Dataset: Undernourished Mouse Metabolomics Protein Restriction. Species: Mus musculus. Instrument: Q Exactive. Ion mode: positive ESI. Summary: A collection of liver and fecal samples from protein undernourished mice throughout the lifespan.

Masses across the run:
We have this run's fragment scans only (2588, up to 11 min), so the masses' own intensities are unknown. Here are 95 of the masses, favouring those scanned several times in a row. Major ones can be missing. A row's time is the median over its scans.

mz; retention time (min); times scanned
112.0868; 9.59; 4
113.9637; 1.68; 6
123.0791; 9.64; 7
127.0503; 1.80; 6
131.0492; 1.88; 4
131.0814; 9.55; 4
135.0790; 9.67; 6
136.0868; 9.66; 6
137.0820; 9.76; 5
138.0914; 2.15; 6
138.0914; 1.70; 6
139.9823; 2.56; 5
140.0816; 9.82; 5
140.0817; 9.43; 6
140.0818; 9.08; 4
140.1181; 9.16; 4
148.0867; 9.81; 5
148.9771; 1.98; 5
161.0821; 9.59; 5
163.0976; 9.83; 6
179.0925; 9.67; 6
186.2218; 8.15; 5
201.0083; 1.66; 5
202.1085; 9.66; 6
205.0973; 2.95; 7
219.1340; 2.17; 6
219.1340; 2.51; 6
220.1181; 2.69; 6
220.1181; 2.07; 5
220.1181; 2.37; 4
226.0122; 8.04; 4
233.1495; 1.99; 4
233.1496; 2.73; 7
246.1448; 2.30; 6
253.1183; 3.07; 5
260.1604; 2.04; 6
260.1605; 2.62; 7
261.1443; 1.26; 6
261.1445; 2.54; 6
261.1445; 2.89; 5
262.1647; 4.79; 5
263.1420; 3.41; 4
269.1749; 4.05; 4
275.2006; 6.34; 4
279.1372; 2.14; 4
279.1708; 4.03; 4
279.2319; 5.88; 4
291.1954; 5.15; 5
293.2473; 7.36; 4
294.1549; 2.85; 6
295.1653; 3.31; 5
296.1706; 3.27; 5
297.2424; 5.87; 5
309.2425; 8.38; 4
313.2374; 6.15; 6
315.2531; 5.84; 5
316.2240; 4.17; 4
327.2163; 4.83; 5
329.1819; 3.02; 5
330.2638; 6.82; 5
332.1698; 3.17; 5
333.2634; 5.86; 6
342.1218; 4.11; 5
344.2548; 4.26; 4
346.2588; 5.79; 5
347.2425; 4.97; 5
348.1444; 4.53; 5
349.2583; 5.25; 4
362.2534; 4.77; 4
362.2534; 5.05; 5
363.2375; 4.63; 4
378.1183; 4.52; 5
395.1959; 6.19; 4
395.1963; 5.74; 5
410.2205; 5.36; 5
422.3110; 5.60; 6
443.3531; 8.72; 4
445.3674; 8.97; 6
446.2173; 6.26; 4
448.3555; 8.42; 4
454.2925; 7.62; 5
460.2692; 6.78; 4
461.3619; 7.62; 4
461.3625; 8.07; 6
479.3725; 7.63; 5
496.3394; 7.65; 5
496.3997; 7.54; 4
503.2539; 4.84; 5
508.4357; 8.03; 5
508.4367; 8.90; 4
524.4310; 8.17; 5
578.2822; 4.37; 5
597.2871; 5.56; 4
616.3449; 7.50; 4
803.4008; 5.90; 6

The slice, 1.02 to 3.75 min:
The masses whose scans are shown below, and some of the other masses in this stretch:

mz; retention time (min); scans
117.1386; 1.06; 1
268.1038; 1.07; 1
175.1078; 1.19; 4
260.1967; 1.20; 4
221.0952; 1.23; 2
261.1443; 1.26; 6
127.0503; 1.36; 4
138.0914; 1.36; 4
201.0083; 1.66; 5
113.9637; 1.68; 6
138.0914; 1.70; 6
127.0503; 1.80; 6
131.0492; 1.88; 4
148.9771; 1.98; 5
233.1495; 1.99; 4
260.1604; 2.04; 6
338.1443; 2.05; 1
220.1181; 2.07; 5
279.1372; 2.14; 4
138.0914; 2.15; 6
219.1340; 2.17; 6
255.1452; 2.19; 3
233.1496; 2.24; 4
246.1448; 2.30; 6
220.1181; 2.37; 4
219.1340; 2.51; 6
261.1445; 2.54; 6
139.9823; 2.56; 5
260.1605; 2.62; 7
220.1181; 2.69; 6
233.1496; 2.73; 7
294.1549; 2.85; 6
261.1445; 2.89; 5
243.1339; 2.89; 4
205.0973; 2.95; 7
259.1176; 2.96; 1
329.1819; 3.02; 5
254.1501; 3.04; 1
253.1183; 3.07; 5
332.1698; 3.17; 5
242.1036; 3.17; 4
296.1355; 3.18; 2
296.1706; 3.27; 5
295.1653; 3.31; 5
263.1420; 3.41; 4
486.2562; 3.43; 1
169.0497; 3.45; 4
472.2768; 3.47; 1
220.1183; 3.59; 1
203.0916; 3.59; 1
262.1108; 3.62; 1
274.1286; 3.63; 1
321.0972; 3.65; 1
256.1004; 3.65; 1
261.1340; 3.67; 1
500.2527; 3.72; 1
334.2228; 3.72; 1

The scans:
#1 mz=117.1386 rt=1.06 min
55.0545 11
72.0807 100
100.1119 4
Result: Likely formula C6H16N2 ([M+H]+, ion C6H17N2+). Confidence 0.96.
Fragment ions:
- 72.0807 = C4H10N+ loss of C2H7N
- 55.0545 = C4H7+

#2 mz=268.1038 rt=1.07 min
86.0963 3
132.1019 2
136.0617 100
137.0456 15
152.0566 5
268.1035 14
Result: C10H13N5O4, seen as [M+H]+; assigned to Adenosine, Nc1ncnc2c1ncn2C1OC(CO)C(O)C1O. Confidence 0.92.
Fragment ions:
- 268.1035 = precursor
- 152.0566 = C5H6N5O+ loss of C5H8O3
- 137.0456 = C5H5N4O+ loss of C5H9NO3
- 136.0617 = C5H6N5+ protonated adenine
Structure candidates for C10H13N5O4 [M+H]+, most likely first:
- Adenosine, Nc1ncnc2c1ncn2C1OC(CO)C(O)C1O 92%
- other 8%

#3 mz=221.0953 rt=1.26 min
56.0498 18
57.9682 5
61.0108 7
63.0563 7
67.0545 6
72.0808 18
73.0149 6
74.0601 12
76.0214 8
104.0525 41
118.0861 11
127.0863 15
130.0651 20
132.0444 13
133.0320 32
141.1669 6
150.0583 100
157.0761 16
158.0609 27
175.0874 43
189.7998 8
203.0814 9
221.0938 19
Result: Likely formula C8H16N2O3S ([M+H]+, ion C8H17N2O3S+). Confidence 0.95.
Fragment ions:
- 221.0938 = precursor
- 150.0583 = C5H12NO2S+ loss of C3H5NO
- 133.0320 = C5H9O2S+ loss of C3H8N2O
- 127.0863 = C6H11N2O+ loss of C2H6O2S
- 118.0861 = C5H12NO2+ loss of C3H5NOS
- 104.0525 = C4H10NS+ loss of C4H7NO3
- 76.0214 = C2H6NS+ loss of C6H11NO3
- 74.0601 = C3H8NO+ loss of C5H9NO2S
- 72.0808 = C4H10N+ loss of C4H7NO3S
- 67.0545 = C5H7+ loss of C3H10N2O3S
- 61.0108 = C2H5S+ loss of C6H12N2O3
- 56.0498 = C3H6N+ loss of C5H11NO3S

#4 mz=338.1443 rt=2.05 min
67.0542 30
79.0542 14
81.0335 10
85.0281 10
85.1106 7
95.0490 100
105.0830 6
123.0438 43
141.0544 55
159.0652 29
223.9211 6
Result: Likely formula C13H20O9 ([M+NH4]+, ion C13H24NO9+). Confidence 0.99.
Fragment ions:
- 159.0652 = C7H11O4+ loss of C6H13NO5
- 141.0544 = C7H9O3+ loss of C6H15NO6
- 123.0438 = C7H7O2+
- 95.0490 = C6H7O+
- 85.0281 = C4H5O2+
- 81.0335 = C5H5O+
- 79.0542 = C6H7+
- 67.0542 = C5H7+

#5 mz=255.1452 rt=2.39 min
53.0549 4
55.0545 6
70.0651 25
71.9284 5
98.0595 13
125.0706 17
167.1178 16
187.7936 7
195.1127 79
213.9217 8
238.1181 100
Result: Likely formula C11H18N4O3 ([M+H]+, ion C11H19N4O3+). Confidence 0.81.
Fragment ions:
- 238.1181 = C11H16N3O3+ loss of NH3
- 195.1127 = C10H15N2O2+ loss of CH4N2O
- 167.1178 = C9H15N2O+ loss of C2H4N2O2
- 125.0706 = C6H9N2O+ loss of C5H10N2O2
- 98.0595 = C5H8NO+ loss of C6H11N3O2
- 70.0651 = C4H8N+ loss of C7H11N3O3
- 55.0545 = C4H7+
Structure candidates for C11H18N4O3 [M+H]+, most likely first:
- NC(=O)NCCCC1NC(=O)C2CCCN2C1=O (in silico) 20%
- other 80%

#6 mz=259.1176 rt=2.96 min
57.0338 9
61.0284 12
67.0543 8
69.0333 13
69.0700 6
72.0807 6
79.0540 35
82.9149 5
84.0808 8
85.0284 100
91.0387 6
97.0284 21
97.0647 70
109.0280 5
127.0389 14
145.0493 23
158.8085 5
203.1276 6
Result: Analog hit: 4,4-dimethyl-3-[(2S,3R,4S,5S,6R)-3,4,5-trihydroxy-6-(hydroxymethyl)oxan-2-yl]oxyoxolan-2-one | CC1(C)COC(=O)C1OC1OC(CO)C(O)C(O)C1O | [M+H]+ | delta -34.0055 | -H2O2. That gives C12H18O6 ([M+H]+). The link is tentative.
Fragment ions:
- 145.0493 = C6H9O4+ loss of C6H10O2
- 127.0389 = C6H7O3+ loss of C6H12O3
- 109.0280 = C6H5O2+ loss of C6H14O4
- 97.0647 = C6H9O+ loss of C6H10O5
- 97.0284 = C5H5O2+ loss of C7H14O4
- 91.0387 = C3H7O3+ loss of C9H12O3
- 85.0284 = C4H5O2+ loss of C8H14O4
- 79.0540 = C6H7+ loss of C6H12O6
- 69.0700 = C5H9+ loss of C7H10O6
- 69.0333 = C4H5O+ loss of C8H14O5
- 67.0543 = C5H7+ loss of C7H12O6
- 61.0284 = C2H5O2+ loss of C10H14O4
- 57.0338 = C3H5O+

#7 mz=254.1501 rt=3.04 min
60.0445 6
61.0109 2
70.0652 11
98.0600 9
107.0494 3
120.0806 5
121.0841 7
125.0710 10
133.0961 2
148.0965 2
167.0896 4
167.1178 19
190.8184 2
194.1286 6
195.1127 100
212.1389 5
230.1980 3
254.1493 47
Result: Likely formula C12H19N3O3 ([M+H]+, ion C12H20N3O3+). Confidence 0.95. Likely class: Carboxylic acids and derivatives.
Fragment ions:
- 254.1493 = precursor
- 212.1389 = C10H18N3O2+ loss of C2H2O
- 195.1127 = C10H15N2O2+ loss of C2H5NO
- 194.1286 = C10H16N3O+ loss of C2H4O2
- 167.1178 = C9H15N2O+ loss of C3H5NO2
- 125.0710 = C6H9N2O+ loss of C6H11NO2
- 120.0806 = C8H10N+ loss of C4H10N2O3
- 98.0600 = C5H8NO+ loss of C7H12N2O2
- 70.0652 = C4H8N+ loss of C8H12N2O3
- 60.0445 = C2H6NO+ loss of C10H14N2O2
Structure candidates for C12H19N3O3 [M+H]+, most likely first:
- CC(=O)NCCCC1NC(=O)C2CCCN2C1=O (in silico) 22%
- other 78%

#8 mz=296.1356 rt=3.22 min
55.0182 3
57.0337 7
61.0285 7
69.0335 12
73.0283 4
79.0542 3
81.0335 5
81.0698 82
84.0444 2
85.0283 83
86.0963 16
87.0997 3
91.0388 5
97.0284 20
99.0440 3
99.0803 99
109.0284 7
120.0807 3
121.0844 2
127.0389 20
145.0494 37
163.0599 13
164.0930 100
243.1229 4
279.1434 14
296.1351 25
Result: Formula only (level 4): C12H17N5O4, [M+H]+.
Fragment ions:
- 296.1351 = precursor
- 164.0930 = C7H10N5+ loss of C5H8O4
- 145.0494 = C6H9O4+ loss of C6H9N5
- 127.0389 = C6H7O3+ loss of C6H11N5O
- 109.0284 = C6H5O2+ loss of C6H13N5O2
- 99.0803 = C6H11O+ loss of C6H7N5O3
- 97.0284 = C5H5O2+ loss of C7H13N5O2
- 91.0388 = C3H7O3+
- 86.0963 = C5H12N+
- 85.0283 = C4H5O2+
- 81.0698 = C6H9+
- 81.0335 = C5H5O+
- 73.0283 = C3H5O2+
- 69.0335 = C4H5O+
- 61.0285 = C2H5O2+
- 57.0337 = C3H5O+

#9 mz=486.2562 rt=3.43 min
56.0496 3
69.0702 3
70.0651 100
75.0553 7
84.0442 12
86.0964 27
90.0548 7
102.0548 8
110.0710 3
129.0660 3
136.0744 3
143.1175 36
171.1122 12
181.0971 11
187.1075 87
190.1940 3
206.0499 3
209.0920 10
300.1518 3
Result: Likely formula C21H35N5O8 ([M+H]+, ion C21H36N5O8+). Confidence 0.97.
Fragment ions:
- 209.0920 = C10H13N2O3+
- 187.1075 = C8H15N2O3+
- 181.0971 = C9H13N2O2+
- 171.1122 = C8H15N2O2+
- 143.1175 = C7H15N2O+
- 102.0548 = C4H8NO2+
- 90.0548 = C3H8NO2+
- 86.0964 = C5H12N+
- 84.0442 = C4H6NO+
- 75.0553 = C2H7N2O+
- 70.0651 = C4H8N+

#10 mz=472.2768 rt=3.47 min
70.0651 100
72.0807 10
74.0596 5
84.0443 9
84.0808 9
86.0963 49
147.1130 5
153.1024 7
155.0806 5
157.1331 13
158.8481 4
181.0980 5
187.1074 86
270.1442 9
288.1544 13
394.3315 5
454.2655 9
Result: Likely formula C21H37N5O7 ([M+H]+, ion C21H38N5O7+). Confidence 0.98.
Fragment ions:
- 454.2655 = C21H36N5O6+ loss of H2O
- 288.1544 = C12H22N3O5+ loss of C9H16N2O2
- 270.1442 = C12H20N3O4+
- 187.1074 = C8H15N2O3+
- 181.0980 = C9H13N2O2+
- 157.1331 = C8H17N2O+
- 155.0806 = C7H11N2O2+
- 153.1024 = C8H13N2O+
- 147.1130 = C6H15N2O2+
- 86.0963 = C5H12N+
- 84.0808 = C5H10N+
- 84.0443 = C4H6NO+
- 74.0596 = C3H8NO+
- 72.0807 = C4H10N+
- 70.0651 = C4H8N+

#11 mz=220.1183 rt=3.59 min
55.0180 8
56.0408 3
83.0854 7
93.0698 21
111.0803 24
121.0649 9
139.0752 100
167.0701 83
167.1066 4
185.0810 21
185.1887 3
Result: Likely formula C9H14O5 ([M+NH4]+, ion C9H18NO5+). Confidence 0.99.
Fragment ions:
- 185.0810 = C9H13O4+ loss of H2O + NH3
- 167.0701 = C9H11O3+ loss of 2 H2O + NH3
- 139.0752 = C8H11O2+
- 121.0649 = C8H9O+
- 111.0803 = C7H11O+ loss of C2H7NO4
- 93.0698 = C7H9+
- 83.0854 = C6H11+ loss of C3H7NO5
- 55.0180 = C3H3O+ loss of C6H15NO4
Structure candidates for C9H14O5 [M+NH4]+, most likely first:
- 5-oxononanedioic acid, O=C(O)CCCC(=O)CCCC(=O)O 6%
- 4-oxononanedioic acid, O=C(O)CCCCC(=O)CCC(=O)O 5%
- other 89%

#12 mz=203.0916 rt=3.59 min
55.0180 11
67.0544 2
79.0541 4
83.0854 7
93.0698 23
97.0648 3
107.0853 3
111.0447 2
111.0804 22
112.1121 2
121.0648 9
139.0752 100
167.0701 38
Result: Appears at about the same time as scan 11, and together they fit one molecule, C9H14O5, as [M+NH4]+ there and [M+H]+ here. So this ion is probably C9H15O5+.
Fragment ions:
- 167.0701 = C9H11O3+ loss of 2 H2O
- 139.0752 = C8H11O2+ loss of CH2O2 + H2O
- 121.0648 = C8H9O+
- 111.0804 = C7H11O+ loss of C2H4O4
- 93.0698 = C7H9+ loss of C2H6O5
- 83.0854 = C6H11+ loss of C3H4O5
- 79.0541 = C6H7+ loss of C3H8O5
- 55.0180 = C3H3O+ loss of C6H12O4

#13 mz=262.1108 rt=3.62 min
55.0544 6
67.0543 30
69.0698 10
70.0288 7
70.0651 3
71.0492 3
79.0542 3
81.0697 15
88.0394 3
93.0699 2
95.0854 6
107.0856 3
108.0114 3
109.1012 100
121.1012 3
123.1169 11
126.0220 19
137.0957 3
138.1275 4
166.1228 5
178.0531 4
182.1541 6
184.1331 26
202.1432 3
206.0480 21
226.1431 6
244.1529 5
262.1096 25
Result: Ion formula C11H20NO4S+; adduct and structure open. Confidence 0.99.
Fragment ions:
- 262.1096 = precursor
- 206.0480 = C7H12NO4S+ loss of C4H8
- 184.1331 = C10H18NO2+ loss of CH2O2S
- 182.1541 = C11H20NO+ loss of SO3
- 166.1228 = C10H16NO+ loss of CH4O3S
- 138.1275 = C9H16N+ loss of C2H4O4S
- 126.0220 = C2H8NO3S+ loss of C9H12O
- 123.1169 = C9H15+ loss of C2H5NO4S
- 109.1012 = C8H13+ loss of C3H7NO4S
- 95.0854 = C7H11+ loss of C4H9NO4S
- 81.0697 = C6H9+ loss of C5H11NO4S
- 70.0288 = C3H4NO+ loss of C8H16O3S
- 69.0698 = C5H9+ loss of C6H11NO4S
- 67.0543 = C5H7+ loss of C6H13NO4S
- 55.0544 = C4H7+

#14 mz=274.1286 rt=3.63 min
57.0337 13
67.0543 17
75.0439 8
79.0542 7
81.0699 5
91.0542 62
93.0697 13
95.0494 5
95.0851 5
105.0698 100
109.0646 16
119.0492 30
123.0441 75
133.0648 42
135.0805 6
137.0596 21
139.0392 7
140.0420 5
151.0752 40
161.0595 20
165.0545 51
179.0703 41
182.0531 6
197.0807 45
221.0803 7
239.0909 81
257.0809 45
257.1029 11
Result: Ion formula C12H20NO6+; adduct and structure open. Confidence 1.00.
Fragment ions:
- 239.0909 = C12H15O5+ loss of H2O + NH3
- 221.0803 = C12H13O4+ loss of 2 H2O + NH3
- 197.0807 = C10H13O4+ loss of C2H7NO2
- 179.0703 = C10H11O3+
- 165.0545 = C9H9O3+
- 161.0595 = C10H9O2+
- 151.0752 = C9H11O2+ loss of C3H9NO4
- 139.0392 = C7H7O3+ loss of C5H13NO3
- 137.0596 = C8H9O2+ loss of C4H11NO4
- 135.0805 = C9H11O+ loss of C3H9NO5
- 133.0648 = C9H9O+
- 123.0441 = C7H7O2+ loss of C5H13NO4
- 119.0492 = C8H7O+
- 109.0646 = C7H9O+ loss of C5H11NO5
- 105.0698 = C8H9+ loss of C4H11NO6
- 95.0851 = C7H11+ loss of C5H9NO6
- 95.0494 = C6H7O+ loss of C6H13NO5
- 93.0697 = C7H9+ loss of C5H11NO6
- 91.0542 = C7H7+ loss of C5H13NO6
- 81.0699 = C6H9+ loss of C6H11NO6
- 79.0542 = C6H7+ loss of C6H13NO6
- 75.0439 = C3H7O2+ loss of C9H13NO4
- 67.0543 = C5H7+
- 57.0337 = C3H5O+

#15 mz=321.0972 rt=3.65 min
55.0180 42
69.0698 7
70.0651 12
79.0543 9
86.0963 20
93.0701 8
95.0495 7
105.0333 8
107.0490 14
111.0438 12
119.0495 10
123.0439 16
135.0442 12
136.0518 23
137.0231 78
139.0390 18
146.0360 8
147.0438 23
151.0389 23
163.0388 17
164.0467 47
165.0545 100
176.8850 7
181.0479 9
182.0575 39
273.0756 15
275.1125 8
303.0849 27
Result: Ion C16H17O7+; neutral C16H16O7, RDBE 9; structure open.
Fragment ions:
- 303.0849 = C16H15O6+ loss of H2O
- 273.0756 = C15H13O5+ loss of CH4O2
- 182.0575 = C9H10O4+•
- 165.0545 = C9H9O3+ loss of C7H8O4
- 164.0467 = C9H8O3+•
- 163.0388 = C9H7O3+ loss of C7H10O4
- 151.0389 = C8H7O3+ loss of C8H10O4
- 147.0438 = C9H7O2+ loss of C7H10O5
- 139.0390 = C7H7O3+ loss of C9H10O4
- 137.0231 = C7H5O3+ loss of C9H12O4
- 136.0518 = C8H8O2+•
- 135.0442 = C8H7O2+ loss of C8H10O5
- 123.0439 = C7H7O2+ loss of C9H10O5
- 119.0495 = C8H7O+
- 111.0438 = C6H7O2+
- 107.0490 = C7H7O+
- 105.0333 = C7H5O+
- 95.0495 = C6H7O+
- 93.0701 = C7H9+
- 79.0543 = C6H7+
- 69.0698 = C5H9+
- 55.0180 = C3H3O+

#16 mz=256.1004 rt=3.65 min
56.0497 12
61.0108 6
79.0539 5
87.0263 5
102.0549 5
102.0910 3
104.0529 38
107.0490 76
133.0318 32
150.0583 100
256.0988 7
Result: Likely formula C12H17NO3S ([M+H]+, ion C12H18NO3S+). Confidence 0.98.
Fragment ions:
- 256.0988 = precursor
- 150.0583 = C5H12NO2S+ loss of C7H6O
- 133.0318 = C5H9O2S+ loss of C7H9NO
- 107.0490 = C7H7O+ loss of C5H11NO2S
- 104.0529 = C4H10NS+ loss of C8H8O3
- 102.0549 = C4H8NO2+ loss of C8H10OS
- 87.0263 = C4H7S+ loss of C8H11NO3
- 79.0539 = C6H7+ loss of C6H11NO3S
- 61.0108 = C2H5S+ loss of C10H13NO3
- 56.0497 = C3H6N+

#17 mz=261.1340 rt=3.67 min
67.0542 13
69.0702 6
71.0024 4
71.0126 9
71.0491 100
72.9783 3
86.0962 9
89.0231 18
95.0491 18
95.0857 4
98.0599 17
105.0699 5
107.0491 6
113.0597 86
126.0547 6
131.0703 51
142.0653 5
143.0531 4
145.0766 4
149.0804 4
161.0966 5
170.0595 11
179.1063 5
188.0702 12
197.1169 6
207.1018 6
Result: Ion formula probably C12H21O6+. Confidence 0.77.
Fragment ions:
- 207.1018 = C12H15O3+ loss of 3 H2O
- 197.1169 = C11H17O3+ loss of CH2O2 + H2O
- 179.1063 = C11H15O2+
- 161.0966 = C11H13O+
- 149.0804 = C6H13O4+ loss of C6H8O2
- 131.0703 = C6H11O3+ loss of C6H10O3
- 113.0597 = C6H9O2+ loss of C6H12O4
- 107.0491 = C7H7O+
- 105.0699 = C8H9+
- 95.0857 = C7H11+ loss of C5H10O6
- 95.0491 = C6H7O+ loss of C6H14O5
- 89.0231 = C3H5O3+ loss of C9H16O3
- 71.0491 = C4H7O+ loss of C8H14O5
- 71.0126 = C3H3O2+ loss of C9H18O4
- 69.0702 = C5H9+ loss of C7H12O6
- 67.0542 = C5H7+ loss of C7H14O6

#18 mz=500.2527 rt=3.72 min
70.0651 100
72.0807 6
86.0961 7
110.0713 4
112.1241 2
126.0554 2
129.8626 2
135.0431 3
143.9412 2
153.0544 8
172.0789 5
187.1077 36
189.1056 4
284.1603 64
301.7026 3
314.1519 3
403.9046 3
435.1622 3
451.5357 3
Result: Ion formula probably C28H35N3NaO4+. Another ion of the same compound would help confirm this. Confidence 0.56.
Fragment ions:
- 284.1603 = C13H22N3O4+
- 187.1077 = C8H15N2O3+
- 153.0544 = C8H9O3+
- 86.0961 = C5H12N+
- 72.0807 = C4H10N+
- 70.0651 = C4H8N+

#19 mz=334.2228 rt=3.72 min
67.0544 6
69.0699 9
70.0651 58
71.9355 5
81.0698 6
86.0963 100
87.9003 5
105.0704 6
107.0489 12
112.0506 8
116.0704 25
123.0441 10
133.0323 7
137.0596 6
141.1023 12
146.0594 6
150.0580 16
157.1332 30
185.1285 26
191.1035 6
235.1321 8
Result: Ion formula probably C16H32NO6+. Another ion of the same compound would help confirm this. Confidence 0.85.
Fragment ions:
- 235.1321 = C14H19O3+
- 146.0594 = C9H8NO+
- 137.0596 = C8H9O2+
- 123.0441 = C7H7O2+
- 116.0704 = C5H10NO2+
- 107.0489 = C7H7O+
- 105.0704 = C8H9+
- 86.0963 = C5H12N+
- 81.0698 = C6H9+
- 70.0651 = C4H8N+
- 69.0699 = C5H9+
- 67.0544 = C5H7+

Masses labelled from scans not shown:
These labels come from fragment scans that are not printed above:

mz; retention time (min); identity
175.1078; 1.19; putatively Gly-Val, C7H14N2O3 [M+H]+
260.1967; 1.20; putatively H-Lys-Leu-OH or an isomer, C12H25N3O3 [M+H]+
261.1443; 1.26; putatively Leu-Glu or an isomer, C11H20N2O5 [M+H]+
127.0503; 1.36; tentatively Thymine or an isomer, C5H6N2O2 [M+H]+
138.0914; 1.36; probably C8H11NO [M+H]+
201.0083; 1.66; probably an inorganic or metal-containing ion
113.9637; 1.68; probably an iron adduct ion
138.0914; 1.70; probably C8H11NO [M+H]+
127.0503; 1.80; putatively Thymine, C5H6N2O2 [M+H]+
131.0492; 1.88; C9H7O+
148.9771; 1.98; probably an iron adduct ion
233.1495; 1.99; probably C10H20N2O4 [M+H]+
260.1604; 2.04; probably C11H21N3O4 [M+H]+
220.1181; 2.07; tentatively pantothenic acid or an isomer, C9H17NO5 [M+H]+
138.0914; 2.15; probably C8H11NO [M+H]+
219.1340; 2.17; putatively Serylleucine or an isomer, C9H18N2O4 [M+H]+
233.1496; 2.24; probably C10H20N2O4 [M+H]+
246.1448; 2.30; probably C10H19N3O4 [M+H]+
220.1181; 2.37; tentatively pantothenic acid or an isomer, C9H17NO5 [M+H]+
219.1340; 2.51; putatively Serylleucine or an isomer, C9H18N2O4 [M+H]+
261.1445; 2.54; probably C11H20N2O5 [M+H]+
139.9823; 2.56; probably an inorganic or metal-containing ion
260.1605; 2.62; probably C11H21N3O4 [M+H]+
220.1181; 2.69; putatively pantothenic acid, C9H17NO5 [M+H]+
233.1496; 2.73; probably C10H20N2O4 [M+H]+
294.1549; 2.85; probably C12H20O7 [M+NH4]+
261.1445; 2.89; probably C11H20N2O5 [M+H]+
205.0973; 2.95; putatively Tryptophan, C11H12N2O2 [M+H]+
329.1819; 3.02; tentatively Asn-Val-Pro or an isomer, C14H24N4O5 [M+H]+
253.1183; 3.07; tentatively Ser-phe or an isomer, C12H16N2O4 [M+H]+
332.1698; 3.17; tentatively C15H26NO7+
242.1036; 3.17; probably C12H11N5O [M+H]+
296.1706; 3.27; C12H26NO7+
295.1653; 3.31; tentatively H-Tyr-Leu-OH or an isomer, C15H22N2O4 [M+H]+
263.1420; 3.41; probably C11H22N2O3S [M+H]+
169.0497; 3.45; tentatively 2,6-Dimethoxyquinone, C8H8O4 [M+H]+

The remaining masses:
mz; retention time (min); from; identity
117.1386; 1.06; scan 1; probably C6H16N2 [M+H]+
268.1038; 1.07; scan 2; Adenosine, C10H13N5O4 [M+H]+
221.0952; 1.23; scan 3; probably C8H16N2O3S [M+H]+
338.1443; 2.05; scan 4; probably C13H20O9 [M+NH4]+
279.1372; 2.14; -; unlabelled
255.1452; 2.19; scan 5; probably C11H18N4O3 [M+H]+
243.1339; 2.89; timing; probably [M+H-H2O]+ of the molecule that gives 261.1445 (C11H20N2O5)
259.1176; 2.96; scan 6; probably C12H18O6 [M+H]+
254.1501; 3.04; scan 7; probably C12H19N3O3 [M+H]+
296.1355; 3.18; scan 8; probably C12H17N5O4 [M+H]+
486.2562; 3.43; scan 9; probably C21H35N5O8 [M+H]+
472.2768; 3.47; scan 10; probably C21H37N5O7 [M+H]+
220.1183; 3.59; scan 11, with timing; probably [M+NH4]+ of the molecule that gives 203.0916 (C9H14O5)
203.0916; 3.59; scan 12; probably C9H14O5 [M+H]+
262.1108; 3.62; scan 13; C11H20NO4S+
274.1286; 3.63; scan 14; C12H20NO6+
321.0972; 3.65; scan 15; C16H17O7+
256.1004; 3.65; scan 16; probably C12H17NO3S [M+H]+
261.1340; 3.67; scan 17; tentatively C12H21O6+
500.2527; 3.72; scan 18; tentatively C28H35N3NaO4+
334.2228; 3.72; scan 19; tentatively C16H32NO6+

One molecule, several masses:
- At 2.89 min, 2 masses probably come from one molecule, C11H20N2O5: 261.1445 [M+H]+ and 243.1339 [M+H-H2O]+.
- At 3.59 min, 2 masses probably come from one molecule, C9H14O5: 203.0916 [M+H]+ and 220.1183 [M+NH4]+.